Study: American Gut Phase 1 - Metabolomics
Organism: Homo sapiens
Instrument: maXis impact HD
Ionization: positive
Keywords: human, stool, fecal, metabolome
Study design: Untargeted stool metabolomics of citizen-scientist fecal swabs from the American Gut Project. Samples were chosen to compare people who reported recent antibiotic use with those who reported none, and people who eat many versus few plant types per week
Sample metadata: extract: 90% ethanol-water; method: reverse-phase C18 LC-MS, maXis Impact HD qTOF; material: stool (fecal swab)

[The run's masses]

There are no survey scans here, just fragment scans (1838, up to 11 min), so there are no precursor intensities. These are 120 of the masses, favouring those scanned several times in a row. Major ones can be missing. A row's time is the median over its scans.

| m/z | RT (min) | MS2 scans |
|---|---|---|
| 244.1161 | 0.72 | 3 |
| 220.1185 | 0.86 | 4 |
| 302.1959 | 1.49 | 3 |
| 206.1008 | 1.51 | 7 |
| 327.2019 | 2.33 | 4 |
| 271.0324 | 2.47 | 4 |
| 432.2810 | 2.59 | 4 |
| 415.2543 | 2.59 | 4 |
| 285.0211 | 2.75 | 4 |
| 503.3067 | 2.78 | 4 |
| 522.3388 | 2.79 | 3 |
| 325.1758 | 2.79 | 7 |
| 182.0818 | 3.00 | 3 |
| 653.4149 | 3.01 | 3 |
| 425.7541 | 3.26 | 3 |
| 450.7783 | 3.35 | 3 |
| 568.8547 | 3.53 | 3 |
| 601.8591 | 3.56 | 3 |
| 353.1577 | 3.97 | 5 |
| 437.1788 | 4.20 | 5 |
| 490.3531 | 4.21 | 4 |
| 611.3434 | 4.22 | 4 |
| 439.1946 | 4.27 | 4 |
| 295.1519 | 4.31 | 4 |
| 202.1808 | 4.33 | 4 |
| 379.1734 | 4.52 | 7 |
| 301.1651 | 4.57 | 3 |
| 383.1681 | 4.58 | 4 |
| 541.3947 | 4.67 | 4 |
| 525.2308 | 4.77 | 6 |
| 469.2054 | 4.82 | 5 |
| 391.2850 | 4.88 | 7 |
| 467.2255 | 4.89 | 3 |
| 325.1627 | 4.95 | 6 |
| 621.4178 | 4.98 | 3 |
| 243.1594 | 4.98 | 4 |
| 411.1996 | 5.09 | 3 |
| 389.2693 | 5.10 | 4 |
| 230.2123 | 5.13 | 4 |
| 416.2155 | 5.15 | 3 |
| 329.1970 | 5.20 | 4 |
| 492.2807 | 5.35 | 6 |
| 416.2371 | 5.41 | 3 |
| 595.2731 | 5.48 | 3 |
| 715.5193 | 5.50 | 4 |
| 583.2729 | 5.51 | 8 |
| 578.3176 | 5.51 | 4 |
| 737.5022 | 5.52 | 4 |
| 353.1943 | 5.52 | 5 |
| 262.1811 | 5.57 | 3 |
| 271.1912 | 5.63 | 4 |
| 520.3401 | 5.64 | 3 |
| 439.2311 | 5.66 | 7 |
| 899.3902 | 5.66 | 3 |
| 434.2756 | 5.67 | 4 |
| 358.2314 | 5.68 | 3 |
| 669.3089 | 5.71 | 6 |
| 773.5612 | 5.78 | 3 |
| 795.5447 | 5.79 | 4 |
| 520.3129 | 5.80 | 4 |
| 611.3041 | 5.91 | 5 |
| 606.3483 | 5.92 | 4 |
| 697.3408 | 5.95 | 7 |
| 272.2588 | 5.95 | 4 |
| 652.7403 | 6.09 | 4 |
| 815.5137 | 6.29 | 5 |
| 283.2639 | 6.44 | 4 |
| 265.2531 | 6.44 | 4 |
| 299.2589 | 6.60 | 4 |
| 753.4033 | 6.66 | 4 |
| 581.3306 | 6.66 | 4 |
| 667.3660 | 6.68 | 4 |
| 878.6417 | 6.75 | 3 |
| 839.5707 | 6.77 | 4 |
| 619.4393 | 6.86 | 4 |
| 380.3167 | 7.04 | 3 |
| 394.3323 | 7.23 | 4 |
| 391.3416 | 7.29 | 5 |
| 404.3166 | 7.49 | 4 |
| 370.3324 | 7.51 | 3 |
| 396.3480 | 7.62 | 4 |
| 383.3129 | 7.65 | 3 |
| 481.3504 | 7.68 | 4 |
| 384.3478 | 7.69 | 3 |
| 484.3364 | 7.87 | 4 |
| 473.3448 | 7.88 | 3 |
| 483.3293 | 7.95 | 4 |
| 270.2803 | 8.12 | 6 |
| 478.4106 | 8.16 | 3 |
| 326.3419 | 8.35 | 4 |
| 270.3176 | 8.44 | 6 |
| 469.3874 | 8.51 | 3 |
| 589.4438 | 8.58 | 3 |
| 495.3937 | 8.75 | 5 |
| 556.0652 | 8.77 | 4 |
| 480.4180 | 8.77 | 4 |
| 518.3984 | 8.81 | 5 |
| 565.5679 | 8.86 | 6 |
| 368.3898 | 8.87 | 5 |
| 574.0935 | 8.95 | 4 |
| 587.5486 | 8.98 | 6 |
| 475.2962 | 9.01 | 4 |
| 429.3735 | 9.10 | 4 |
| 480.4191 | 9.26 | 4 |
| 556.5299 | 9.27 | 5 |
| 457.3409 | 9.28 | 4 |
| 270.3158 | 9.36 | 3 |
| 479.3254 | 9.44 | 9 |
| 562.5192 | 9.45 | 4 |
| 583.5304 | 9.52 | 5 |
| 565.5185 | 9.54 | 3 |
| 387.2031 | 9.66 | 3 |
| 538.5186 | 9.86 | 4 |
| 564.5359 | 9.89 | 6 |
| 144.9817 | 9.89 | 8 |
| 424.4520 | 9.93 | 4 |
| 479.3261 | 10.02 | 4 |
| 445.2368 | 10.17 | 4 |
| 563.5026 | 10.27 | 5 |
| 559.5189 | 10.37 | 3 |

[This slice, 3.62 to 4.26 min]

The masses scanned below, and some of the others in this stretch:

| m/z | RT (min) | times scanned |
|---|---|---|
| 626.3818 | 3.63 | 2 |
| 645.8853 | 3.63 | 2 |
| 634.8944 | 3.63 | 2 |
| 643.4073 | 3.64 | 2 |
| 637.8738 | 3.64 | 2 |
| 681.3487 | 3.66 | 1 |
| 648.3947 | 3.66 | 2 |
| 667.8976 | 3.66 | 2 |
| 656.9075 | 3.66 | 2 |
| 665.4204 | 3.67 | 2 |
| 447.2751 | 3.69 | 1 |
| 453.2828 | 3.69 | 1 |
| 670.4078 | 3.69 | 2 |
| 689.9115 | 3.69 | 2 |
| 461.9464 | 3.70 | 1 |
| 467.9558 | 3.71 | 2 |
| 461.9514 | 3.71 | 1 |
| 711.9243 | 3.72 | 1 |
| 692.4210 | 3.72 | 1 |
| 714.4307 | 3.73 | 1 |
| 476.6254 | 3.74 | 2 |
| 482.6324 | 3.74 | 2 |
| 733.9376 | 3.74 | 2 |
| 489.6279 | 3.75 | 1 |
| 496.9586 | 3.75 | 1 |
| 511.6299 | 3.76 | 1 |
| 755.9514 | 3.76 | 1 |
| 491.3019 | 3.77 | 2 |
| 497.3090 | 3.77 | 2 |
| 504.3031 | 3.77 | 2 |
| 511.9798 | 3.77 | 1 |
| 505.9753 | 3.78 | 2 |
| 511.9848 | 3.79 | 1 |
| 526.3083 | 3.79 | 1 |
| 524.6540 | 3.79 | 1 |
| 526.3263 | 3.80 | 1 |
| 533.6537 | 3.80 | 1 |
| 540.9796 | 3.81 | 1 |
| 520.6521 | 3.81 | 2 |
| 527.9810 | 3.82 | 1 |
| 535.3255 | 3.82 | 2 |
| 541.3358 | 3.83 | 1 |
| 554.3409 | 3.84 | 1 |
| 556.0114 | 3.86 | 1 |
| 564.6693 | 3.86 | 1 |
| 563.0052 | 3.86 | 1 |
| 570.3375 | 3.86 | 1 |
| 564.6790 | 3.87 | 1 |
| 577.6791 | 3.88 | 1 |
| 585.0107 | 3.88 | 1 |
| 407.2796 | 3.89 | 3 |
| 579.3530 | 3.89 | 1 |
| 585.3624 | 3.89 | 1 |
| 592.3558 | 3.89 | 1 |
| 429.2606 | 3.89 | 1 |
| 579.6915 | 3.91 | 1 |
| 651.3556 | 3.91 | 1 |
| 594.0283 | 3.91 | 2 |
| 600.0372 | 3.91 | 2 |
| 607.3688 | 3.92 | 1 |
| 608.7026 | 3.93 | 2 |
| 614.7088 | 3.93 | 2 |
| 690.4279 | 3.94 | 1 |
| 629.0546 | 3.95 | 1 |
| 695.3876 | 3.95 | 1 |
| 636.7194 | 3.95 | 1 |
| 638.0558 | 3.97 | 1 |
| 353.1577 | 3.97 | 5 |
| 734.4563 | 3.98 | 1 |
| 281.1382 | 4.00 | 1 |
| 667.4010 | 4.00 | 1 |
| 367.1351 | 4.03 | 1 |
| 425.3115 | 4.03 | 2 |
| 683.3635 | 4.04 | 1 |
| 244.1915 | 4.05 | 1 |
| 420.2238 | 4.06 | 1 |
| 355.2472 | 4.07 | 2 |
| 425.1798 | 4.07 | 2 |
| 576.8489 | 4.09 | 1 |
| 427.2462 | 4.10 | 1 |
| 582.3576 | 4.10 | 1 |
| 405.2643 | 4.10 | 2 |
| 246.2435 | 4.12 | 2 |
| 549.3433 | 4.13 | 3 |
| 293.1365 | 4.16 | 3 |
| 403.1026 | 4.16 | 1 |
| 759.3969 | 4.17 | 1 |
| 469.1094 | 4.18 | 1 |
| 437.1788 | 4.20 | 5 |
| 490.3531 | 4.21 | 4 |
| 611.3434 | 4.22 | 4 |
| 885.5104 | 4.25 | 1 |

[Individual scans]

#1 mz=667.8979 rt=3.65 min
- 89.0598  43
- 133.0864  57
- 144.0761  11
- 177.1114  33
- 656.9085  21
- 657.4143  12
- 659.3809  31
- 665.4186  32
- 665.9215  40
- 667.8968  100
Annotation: Fragments with one fitting formula: 133.0864 C6H13O3+, 89.0598 C4H9O2+. Possible markers: 133.0864 (polyethylene glycol unit), 89.0598 (polyethylene glycol unit).

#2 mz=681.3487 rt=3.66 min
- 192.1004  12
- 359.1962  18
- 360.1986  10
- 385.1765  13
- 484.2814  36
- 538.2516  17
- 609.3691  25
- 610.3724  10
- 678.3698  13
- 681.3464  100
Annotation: Unknown.

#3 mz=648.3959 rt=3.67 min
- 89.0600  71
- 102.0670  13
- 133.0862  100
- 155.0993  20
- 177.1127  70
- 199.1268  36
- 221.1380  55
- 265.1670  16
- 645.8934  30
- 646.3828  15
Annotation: Best ion formula, uncertain: C32H58NO12+. A better scan would help confirm this. Estimated probability 0.80.
Peaks: 265.1670 C15H23NO3+•; 221.1380 C10H21O5+; 177.1127 C8H17O4+; 133.0862 C6H13O3+; 89.0600 C4H9O2+

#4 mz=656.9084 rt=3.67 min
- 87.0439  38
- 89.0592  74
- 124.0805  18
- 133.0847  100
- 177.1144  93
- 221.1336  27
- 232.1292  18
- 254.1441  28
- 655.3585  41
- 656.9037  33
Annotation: Fragments with one fitting formula: 89.0592 C4H9O2+, 87.0439 C4H7O2+. Possible markers: 89.0592 (polyethylene glycol unit).

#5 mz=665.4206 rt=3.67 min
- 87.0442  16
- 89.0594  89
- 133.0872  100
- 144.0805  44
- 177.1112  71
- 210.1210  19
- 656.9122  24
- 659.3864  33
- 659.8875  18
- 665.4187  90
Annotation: Best ion formula, uncertain: C32H61N2O12+. Another ion of the same compound would help confirm this. Estimated probability 0.62.
Peaks: 665.4187 precursor; 177.1112 C8H17O4+; 144.0805 C10H10N+; 89.0594 C4H9O2+; 87.0442 C4H7O2+

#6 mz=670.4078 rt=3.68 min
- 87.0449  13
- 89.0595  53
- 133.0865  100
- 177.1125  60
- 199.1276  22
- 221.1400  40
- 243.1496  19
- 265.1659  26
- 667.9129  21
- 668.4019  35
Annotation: Fragments with one fitting formula: 133.0865 C6H13O3+, 89.0595 C4H9O2+. Possible markers: 133.0865 (polyethylene glycol unit), 89.0595 (polyethylene glycol unit).

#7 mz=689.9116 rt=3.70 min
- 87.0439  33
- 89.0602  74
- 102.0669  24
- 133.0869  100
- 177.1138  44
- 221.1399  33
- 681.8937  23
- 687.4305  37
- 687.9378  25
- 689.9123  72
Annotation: Fragments with one fitting formula: 89.0602 C4H9O2+, 87.0439 C4H7O2+. Possible markers: 89.0602 (polyethylene glycol unit).

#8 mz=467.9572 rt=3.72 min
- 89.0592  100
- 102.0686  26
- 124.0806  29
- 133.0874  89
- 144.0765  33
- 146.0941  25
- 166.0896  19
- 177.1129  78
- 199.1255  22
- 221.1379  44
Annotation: Fragments with one fitting formula: 144.0765 C5H10N3O2+, 89.0592 C4H9O2+. Possible markers: 89.0592 (polyethylene glycol unit).

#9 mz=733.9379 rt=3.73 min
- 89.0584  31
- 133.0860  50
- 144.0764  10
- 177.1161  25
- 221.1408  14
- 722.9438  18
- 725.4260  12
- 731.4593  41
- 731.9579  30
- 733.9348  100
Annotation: Fragments with one fitting formula: 144.0764 C5H10N3O2+, 133.0860 C6H13O3+. Possible markers: 133.0860 (polyethylene glycol unit).

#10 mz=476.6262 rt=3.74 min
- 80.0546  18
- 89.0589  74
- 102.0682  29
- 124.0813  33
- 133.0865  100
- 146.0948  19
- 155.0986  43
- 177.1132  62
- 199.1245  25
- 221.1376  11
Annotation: Fragments with one fitting formula: 133.0865 C6H13O3+. Possible markers: 133.0865 (polyethylene glycol unit).

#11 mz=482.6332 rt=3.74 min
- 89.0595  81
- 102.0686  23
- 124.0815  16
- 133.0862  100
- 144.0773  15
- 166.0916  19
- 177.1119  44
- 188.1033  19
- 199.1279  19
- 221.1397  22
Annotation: Fragments with one fitting formula: 133.0862 C6H13O3+, 89.0595 C4H9O2+. Possible markers: 133.0862 (polyethylene glycol unit), 89.0595 (polyethylene glycol unit).

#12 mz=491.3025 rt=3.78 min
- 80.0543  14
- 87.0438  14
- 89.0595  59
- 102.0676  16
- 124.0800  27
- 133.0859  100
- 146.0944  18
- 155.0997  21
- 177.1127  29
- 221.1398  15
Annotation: Best ion formula, uncertain: C28H43O7+. Another ion of the same compound would help confirm this. Estimated probability 0.60.
Peaks: 87.0438 C4H7O2+

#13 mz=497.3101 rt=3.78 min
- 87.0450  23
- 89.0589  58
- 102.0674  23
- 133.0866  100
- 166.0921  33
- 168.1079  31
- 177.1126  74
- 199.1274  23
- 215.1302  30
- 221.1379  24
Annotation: Best ion formula, uncertain: C27H45O8+. A better scan would help confirm this. Estimated probability 0.66.
Peaks: 87.0450 C4H7O2+

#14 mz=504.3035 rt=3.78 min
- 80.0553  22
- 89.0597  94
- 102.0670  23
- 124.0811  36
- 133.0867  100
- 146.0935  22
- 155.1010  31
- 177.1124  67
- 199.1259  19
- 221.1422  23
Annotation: Best ion formula, uncertain: C21H46NO12+. A better scan would help confirm this. Estimated probability 0.77.
Peaks: 177.1124 C8H17O4+; 133.0867 C6H13O3+; 89.0597 C4H9O2+

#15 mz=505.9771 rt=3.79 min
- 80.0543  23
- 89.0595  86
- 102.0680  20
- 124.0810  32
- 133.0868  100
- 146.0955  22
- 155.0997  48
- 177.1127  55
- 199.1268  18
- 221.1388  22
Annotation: Fragments with one fitting formula: 89.0595 C4H9O2+. Possible markers: 89.0595 (polyethylene glycol unit).

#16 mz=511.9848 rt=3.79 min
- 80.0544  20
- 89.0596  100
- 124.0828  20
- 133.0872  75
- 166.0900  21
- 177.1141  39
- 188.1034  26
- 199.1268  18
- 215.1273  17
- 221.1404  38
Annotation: Fragments with one fitting formula: 89.0596 C4H9O2+. Possible markers: 89.0596 (polyethylene glycol unit).

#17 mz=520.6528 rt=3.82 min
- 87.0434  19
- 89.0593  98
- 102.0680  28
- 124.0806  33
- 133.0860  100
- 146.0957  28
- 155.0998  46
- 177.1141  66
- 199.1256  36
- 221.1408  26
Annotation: Fragments with one fitting formula: 133.0860 C6H13O3+, 89.0593 C4H9O2+. Possible markers: 133.0860 (polyethylene glycol unit), 89.0593 (polyethylene glycol unit).

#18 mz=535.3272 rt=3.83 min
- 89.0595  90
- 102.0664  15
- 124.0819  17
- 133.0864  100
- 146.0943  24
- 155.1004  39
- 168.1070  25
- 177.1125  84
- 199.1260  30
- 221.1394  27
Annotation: Best ion formula, uncertain: C30H47O8+. A better scan would help confirm this. Estimated probability 0.76.

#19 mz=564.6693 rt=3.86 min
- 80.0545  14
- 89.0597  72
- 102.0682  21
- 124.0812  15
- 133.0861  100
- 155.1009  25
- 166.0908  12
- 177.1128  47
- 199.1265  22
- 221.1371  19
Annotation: Fragments with one fitting formula: 133.0861 C6H13O3+, 89.0597 C4H9O2+. Possible markers: 133.0861 (polyethylene glycol unit), 89.0597 (polyethylene glycol unit).

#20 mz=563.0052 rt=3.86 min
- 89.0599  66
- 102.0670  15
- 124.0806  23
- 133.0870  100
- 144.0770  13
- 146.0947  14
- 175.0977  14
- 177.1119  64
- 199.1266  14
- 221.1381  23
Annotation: Fragments with one fitting formula: 144.0770 C5H10N3O2+, 89.0599 C4H9O2+. Possible markers: 89.0599 (polyethylene glycol unit).

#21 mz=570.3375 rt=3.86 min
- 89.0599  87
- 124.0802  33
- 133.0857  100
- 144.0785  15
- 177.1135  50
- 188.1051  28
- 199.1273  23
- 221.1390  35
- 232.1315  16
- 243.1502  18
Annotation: Fragments with one fitting formula: 133.0857 C6H13O3+, 89.0599 C4H9O2+. Possible markers: 133.0857 (polyethylene glycol unit), 89.0599 (polyethylene glycol unit).

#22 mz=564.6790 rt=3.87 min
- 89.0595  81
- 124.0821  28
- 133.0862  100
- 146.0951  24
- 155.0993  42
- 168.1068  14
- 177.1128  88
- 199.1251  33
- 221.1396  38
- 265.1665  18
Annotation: Fragments with one fitting formula: 133.0862 C6H13O3+, 89.0595 C4H9O2+. Possible markers: 133.0862 (polyethylene glycol unit), 89.0595 (polyethylene glycol unit).

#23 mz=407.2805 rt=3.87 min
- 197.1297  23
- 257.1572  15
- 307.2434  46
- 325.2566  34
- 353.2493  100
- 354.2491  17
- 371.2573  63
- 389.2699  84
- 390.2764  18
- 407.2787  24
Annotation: Ion formula C24H39O5+; adduct and structure open. A better scan would help confirm this.

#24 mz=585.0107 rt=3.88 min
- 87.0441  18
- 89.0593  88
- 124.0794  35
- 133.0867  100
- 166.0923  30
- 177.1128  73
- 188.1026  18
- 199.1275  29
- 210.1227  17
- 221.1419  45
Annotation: Fragments with one fitting formula: 89.0593 C4H9O2+, 87.0441 C4H7O2+. Possible markers: 89.0593 (polyethylene glycol unit).

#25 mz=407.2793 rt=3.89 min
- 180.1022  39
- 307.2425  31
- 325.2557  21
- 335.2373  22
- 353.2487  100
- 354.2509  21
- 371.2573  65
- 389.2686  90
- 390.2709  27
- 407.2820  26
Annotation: Likely 3-alpha-7-beta-12-keto, CC(CCC(=O)O)C1CCC2C3C(O)CC4CC(O)CCC4(C)C3CC(=O)C12C or a close isomer (C24H38O5, [M+H]+). Estimated probability 0.75. Class: Steroids and steroid derivatives.
Structure candidates for C24H38O5 [M+H]+, most likely first: 3-alpha-7-beta-12-keto, CC(CCC(=O)O)C1CCC2C3C(O)CC4CC(O)CCC4(C)C3CC(=O)C12C 0.34; 3alpha,12beta-Dihydroxy-11-oxo-5beta-cholan-24-oic Acid, CC(CCC(=O)O)C1CCC2C3CCC4CC(O)CCC4(C)C3C(=O)C(O)C12C 0.08; CC(CCC(=O)O)C1CC(=O)C2C3CCC4CC(O)CCC4(C)C3CC(O)C12C 0.04; CC(CCC(=O)O)C1CCC2C3C(=O)CC4CC(O)CCC4(C)C3C(O)CC12C 0.04; other 0.50
Peaks: 407.2820 precursor; 389.2686 C24H37O4+; 371.2573 C24H35O3+; 353.2487 C24H33O2+; 335.2373 C24H31O+; 307.2425 C23H31+

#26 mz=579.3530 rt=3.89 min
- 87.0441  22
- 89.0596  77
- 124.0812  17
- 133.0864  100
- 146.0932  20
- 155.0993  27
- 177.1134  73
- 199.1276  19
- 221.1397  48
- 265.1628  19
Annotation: Best ion formula, uncertain: C32H51O9+. A better scan would help confirm this. Estimated probability 0.87.
Peaks: 87.0441 C4H7O2+

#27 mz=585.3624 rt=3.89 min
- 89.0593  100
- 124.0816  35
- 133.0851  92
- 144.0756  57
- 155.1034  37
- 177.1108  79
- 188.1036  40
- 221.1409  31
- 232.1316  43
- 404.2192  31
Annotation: Best ion formula, uncertain: C27H49N6O8+. This spectrum alone may not be enough to confirm it. Estimated probability 0.53.
Peaks: 404.2192 C23H32O6+•; 232.1316 C12H16N4O+•; 188.1036 C7H14N3O3+

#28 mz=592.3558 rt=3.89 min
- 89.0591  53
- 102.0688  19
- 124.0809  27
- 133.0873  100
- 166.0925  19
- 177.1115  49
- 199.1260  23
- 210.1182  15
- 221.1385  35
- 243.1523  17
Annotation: Fragments with one fitting formula: 89.0591 C4H9O2+. Possible markers: 89.0591 (polyethylene glycol unit).

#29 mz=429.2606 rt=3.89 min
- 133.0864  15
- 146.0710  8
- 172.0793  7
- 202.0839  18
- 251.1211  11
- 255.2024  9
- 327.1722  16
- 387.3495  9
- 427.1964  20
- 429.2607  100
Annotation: Appears at about the same time as scan 25, and the two masses fit one molecule, C24H38O5, as [M+H]+ there and [M+Na]+ here. The ion is then C24H38NaO5+.

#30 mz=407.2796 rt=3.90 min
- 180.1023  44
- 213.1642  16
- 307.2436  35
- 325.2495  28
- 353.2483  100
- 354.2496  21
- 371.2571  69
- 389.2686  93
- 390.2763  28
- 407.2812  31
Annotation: Tentatively 3-alpha-7-beta-12-keto, CC(CCC(=O)O)C1CCC2C3C(O)CC4CC(O)CCC4(C)C3CC(=O)C12C (C24H38O5, [M+H]+). Estimated probability 0.55. Class: Steroids and steroid derivatives.
Structure candidates for C24H38O5 [M+H]+, most likely first: 3-alpha-7-beta-12-keto, CC(CCC(=O)O)C1CCC2C3C(O)CC4CC(O)CCC4(C)C3CC(=O)C12C 0.55; 3alpha,12beta-Dihydroxy-11-oxo-5beta-cholan-24-oic Acid, CC(CCC(=O)O)C1CCC2C3CCC4CC(O)CCC4(C)C3C(=O)C(O)C12C 0.05; CC(CCC(=O)O)C1CC(=O)C2C3CCC4CC(O)CCC4(C)C3CC(O)C12C 0.04; other 0.36
Peaks: 407.2812 precursor; 390.2763 C24H38O4+•; 389.2686 C24H37O4+; 371.2571 C24H35O3+; 353.2483 C24H33O2+; 213.1642 C16H21+

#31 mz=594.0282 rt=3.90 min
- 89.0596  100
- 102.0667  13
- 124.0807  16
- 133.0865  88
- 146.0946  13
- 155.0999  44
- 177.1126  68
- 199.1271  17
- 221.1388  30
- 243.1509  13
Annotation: Fragments with one fitting formula: 133.0865 C6H13O3+, 89.0596 C4H9O2+. Possible markers: 133.0865 (polyethylene glycol unit), 89.0596 (polyethylene glycol unit).

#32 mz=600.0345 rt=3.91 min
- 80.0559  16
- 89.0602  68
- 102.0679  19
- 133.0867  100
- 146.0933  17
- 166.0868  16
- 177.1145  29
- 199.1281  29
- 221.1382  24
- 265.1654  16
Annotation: Fragments with one fitting formula: 166.0868 C9H12NO2+, 89.0602 C4H9O2+. Possible markers: 89.0602 (polyethylene glycol unit).

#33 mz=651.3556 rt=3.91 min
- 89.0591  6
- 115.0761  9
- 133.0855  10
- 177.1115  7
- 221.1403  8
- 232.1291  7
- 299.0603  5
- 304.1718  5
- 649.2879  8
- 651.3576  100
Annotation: Best ion formula, uncertain: C29H56NaO14+. Another ion of the same compound would help confirm this.

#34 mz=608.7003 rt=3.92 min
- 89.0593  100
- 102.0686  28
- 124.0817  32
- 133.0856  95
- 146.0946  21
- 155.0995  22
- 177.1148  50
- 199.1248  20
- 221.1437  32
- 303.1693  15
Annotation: Fragments with one fitting formula: 133.0856 C6H13O3+, 89.0593 C4H9O2+. Possible markers: 133.0856 (polyethylene glycol unit), 89.0593 (polyethylene glycol unit).

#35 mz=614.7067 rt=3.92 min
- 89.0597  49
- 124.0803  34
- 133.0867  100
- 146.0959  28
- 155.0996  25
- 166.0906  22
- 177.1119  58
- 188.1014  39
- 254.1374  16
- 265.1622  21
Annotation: Fragments with one fitting formula: 146.0959 C10H12N+, 89.0597 C4H9O2+. Possible markers: 89.0597 (polyethylene glycol unit).

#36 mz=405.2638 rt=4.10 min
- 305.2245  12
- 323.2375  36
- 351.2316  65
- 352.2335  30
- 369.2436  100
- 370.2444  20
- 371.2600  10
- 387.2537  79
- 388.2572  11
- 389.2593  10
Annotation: C24H37O5+; most likely C24H36O5 as [M+H]+. No structure assigned. Estimated probability 0.93. Class: Steroids and steroid derivatives.
Structure candidates for C24H36O5 [M+H]+, most likely first: 7beta-hydroxy-3,12-dioxo-5beta-cholan-24-oate, CC(CCC(=O)O)C1CCC2C3C(O)CC4CC(=O)CCC4(C)C3CC(=O)C12C 0.19; 3alpha-Hydroxy-1,7-dioxo-5beta-cholan-24-oic Acid, CC(CCC(=O)O)C1CCC2C3C(=O)CC4CC(O)CC(=O)C4(C)C3CCC12C 0.05; 6,7-diketolithocholic acid, CC(CCC(=O)O)C1CCC2C3C(=O)C(=O)C4CC(O)CCC4(C)C3CCC12C 0.05; 2beta,3beta-Dihydroxy-6-oxo-5alpha-chol-7-en-24-oic acid, CC(CCC(=O)O)C1CCC2C3=CC(=O)C4CC(O)C(O)CC4(C)C3CCC21C 0.03; other 0.68
Peaks: 387.2537 C24H35O4+; 369.2436 C24H33O3+; 351.2316 C24H31O2+; 323.2375 C23H31O+

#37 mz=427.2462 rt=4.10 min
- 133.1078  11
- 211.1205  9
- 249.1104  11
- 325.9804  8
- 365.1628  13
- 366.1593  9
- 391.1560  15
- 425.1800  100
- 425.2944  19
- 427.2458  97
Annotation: Elutes with scan 36, and the two masses fit one molecule, C24H36O5, as [M+H]+ there and [M+Na]+ here. That would make the ion C24H36NaO5+.

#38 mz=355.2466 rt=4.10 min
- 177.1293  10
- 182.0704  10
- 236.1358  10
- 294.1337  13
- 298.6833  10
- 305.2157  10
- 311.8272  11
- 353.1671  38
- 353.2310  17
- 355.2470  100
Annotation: Best ion formula, uncertain: C18H36NaO5+. Another ion of the same compound would help confirm this.

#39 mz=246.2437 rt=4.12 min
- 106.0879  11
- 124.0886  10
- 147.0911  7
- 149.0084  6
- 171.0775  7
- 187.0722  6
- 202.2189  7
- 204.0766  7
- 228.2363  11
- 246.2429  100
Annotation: Best ion formula, uncertain: C14H32NO2+. A better scan would help confirm this.

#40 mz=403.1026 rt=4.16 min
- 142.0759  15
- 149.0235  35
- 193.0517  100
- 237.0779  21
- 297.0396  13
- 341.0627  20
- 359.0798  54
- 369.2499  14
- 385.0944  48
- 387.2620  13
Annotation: Ion formula C20H19O9+; adduct and structure open. A better scan would help confirm this. Some main peaks are unassigned, so the spectrum may be mixed.

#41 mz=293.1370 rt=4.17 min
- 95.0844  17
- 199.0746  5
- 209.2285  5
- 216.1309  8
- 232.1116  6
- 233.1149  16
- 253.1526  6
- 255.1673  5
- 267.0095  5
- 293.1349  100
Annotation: Best ion formula, uncertain: C14H22NaO5+. A better scan would help confirm this.

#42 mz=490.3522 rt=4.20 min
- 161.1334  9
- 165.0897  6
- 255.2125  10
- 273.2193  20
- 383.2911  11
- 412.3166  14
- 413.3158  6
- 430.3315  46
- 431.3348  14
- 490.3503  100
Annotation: Ion formula C29H48NO5+; adduct and structure open. A better scan would help confirm this.

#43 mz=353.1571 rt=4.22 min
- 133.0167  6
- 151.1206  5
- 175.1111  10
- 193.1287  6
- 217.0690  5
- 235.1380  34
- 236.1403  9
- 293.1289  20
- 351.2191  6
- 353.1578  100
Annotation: Best ion formula, uncertain: C16H26NaO7+. A better scan would help confirm this.

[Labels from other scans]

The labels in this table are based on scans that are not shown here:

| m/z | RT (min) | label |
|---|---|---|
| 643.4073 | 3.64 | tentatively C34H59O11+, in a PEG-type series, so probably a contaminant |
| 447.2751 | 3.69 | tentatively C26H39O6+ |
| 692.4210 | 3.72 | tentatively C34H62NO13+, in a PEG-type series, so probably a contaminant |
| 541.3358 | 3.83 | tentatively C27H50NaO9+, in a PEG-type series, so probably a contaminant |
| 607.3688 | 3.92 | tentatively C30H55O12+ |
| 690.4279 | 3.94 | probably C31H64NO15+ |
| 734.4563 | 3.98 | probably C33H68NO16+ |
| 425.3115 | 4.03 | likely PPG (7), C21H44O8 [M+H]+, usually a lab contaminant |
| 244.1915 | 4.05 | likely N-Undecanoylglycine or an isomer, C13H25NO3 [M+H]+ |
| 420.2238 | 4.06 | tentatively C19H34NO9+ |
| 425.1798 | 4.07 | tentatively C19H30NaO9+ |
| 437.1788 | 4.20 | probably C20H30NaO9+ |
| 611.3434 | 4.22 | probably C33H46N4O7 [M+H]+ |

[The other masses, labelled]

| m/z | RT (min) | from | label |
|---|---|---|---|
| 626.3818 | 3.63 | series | probably a PEG-type polymer or detergent, one of a series 44.026 Da apart in neutral mass |
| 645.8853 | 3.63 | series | probably a PEG-type polymer or detergent, one of a series 44.026 Da apart in neutral mass |
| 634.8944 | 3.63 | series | probably a PEG-type polymer or detergent, one of a series 44.026 Da apart in neutral mass |
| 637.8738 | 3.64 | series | probably a PEG-type polymer or detergent, one of a series 44.026 Da apart in neutral mass |
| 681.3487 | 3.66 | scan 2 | no label |
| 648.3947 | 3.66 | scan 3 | tentatively C32H58NO12+, in a PEG-type series, so probably a contaminant |
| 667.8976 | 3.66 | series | probably a PEG-type polymer or detergent, one of a series 44.026 Da apart in neutral mass |
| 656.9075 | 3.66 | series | probably a PEG-type polymer or detergent, one of a series 44.026 Da apart in neutral mass |
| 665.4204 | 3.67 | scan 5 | tentatively C32H61N2O12+ |
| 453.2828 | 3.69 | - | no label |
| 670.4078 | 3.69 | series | probably a PEG-type polymer or detergent, one of a series 44.026 Da apart in neutral mass |
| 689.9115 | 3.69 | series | probably a PEG-type polymer or detergent, one of a series 44.026 Da apart in neutral mass |
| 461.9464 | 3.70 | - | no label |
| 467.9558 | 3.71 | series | probably a PEG-type polymer or detergent, one of a series 44.026 Da apart in neutral mass |
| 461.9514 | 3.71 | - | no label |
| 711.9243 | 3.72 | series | probably a PEG-type polymer or detergent, one of a series 44.026 Da apart in neutral mass |
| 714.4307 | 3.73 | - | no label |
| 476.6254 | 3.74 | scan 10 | no label |
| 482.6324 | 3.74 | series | probably a PEG-type polymer or detergent, one of a series 44.026 Da apart in neutral mass |
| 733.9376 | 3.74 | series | probably a PEG-type polymer or detergent, one of a series 44.026 Da apart in neutral mass |
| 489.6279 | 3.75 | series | probably a PEG-type polymer or detergent, one of a series 44.026 Da apart in neutral mass |
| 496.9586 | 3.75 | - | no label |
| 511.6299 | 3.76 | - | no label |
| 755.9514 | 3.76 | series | probably a PEG-type polymer or detergent, one of a series 44.026 Da apart in neutral mass |
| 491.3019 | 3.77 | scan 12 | tentatively C28H43O7+ |
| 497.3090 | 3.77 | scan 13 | tentatively C27H45O8+, in a PEG-type series, so probably a contaminant |
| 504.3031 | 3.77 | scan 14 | tentatively C21H46NO12+, in a PEG-type series, so probably a contaminant |
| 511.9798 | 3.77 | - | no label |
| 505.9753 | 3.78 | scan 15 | no label |
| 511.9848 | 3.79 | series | probably a PEG-type polymer or detergent, one of a series 44.026 Da apart in neutral mass |
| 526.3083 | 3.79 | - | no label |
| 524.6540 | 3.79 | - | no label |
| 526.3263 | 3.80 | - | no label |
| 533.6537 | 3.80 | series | probably a PEG-type polymer or detergent, one of a series 44.026 Da apart in neutral mass |
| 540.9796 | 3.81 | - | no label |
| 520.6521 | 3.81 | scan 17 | no label |
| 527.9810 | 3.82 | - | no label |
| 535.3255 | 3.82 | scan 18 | tentatively C30H47O8+ |
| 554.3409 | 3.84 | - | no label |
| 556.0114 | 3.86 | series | probably a PEG-type polymer or detergent, one of a series 44.026 Da apart in neutral mass |
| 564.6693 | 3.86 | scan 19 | no label |
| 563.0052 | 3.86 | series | probably a PEG-type polymer or detergent, one of a series 44.026 Da apart in neutral mass |
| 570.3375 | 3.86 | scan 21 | no label |
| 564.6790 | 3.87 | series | probably a PEG-type polymer or detergent, one of a series 44.026 Da apart in neutral mass |
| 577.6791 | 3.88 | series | probably a PEG-type polymer or detergent, one of a series 44.026 Da apart in neutral mass |
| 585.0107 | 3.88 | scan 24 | no label |
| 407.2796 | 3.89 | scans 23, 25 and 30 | likely 3-alpha-7-beta-12-keto or an isomer, C24H38O5 [M+H]+ |
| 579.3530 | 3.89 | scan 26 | tentatively C32H51O9+, in a PEG-type series, so probably a contaminant |
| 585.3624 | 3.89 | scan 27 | tentatively C27H49N6O8+ |
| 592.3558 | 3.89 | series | probably a PEG-type polymer or detergent, one of a series 44.026 Da apart in neutral mass |
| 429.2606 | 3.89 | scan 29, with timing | probably [M+Na]+ of the molecule that gives 407.2796 (likely 3-alpha-7-beta-12-keto or an isomer) |
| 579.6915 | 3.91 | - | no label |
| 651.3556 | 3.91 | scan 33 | tentatively C29H56NaO14+ |
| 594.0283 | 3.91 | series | probably a PEG-type polymer or detergent, one of a series 44.026 Da apart in neutral mass |
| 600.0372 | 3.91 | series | probably a PEG-type polymer or detergent, one of a series 44.026 Da apart in neutral mass |
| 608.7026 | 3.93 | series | probably a PEG-type polymer or detergent, one of a series 44.026 Da apart in neutral mass |
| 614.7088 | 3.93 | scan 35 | no label |
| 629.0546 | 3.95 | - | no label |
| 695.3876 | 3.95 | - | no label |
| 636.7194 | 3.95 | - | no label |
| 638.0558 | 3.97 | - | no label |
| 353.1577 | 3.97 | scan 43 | tentatively C16H26NaO7+ |
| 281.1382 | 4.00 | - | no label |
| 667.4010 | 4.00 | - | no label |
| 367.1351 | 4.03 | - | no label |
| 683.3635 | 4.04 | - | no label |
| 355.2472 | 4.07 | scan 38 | tentatively C18H36NaO5+ |
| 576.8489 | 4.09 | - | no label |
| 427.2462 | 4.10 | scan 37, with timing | probably [M+Na]+ of the molecule that gives 405.2643 (C24H36O5) |
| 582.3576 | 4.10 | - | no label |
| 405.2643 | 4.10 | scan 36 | probably C24H36O5 [M+H]+ |
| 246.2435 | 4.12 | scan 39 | tentatively C14H32NO2+ |
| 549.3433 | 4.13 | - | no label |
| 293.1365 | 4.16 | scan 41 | tentatively C14H22NaO5+ |
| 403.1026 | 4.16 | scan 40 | probably C20H19O9+ (the spectrum may be mixed) |
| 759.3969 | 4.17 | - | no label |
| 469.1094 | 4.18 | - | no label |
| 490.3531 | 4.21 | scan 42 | probably C29H48NO5+ |
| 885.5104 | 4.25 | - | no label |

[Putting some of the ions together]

- At 3.89 min, 2 masses probably come from one molecule, likely 3-alpha-7-beta-12-keto or an isomer (C24H38O5): 407.2796 [M+H]+ and 429.2606 [M+Na]+.
- At 4.10 min, 2 masses probably come from one molecule, C24H36O5: 405.2643 [M+H]+ and 427.2462 [M+Na]+.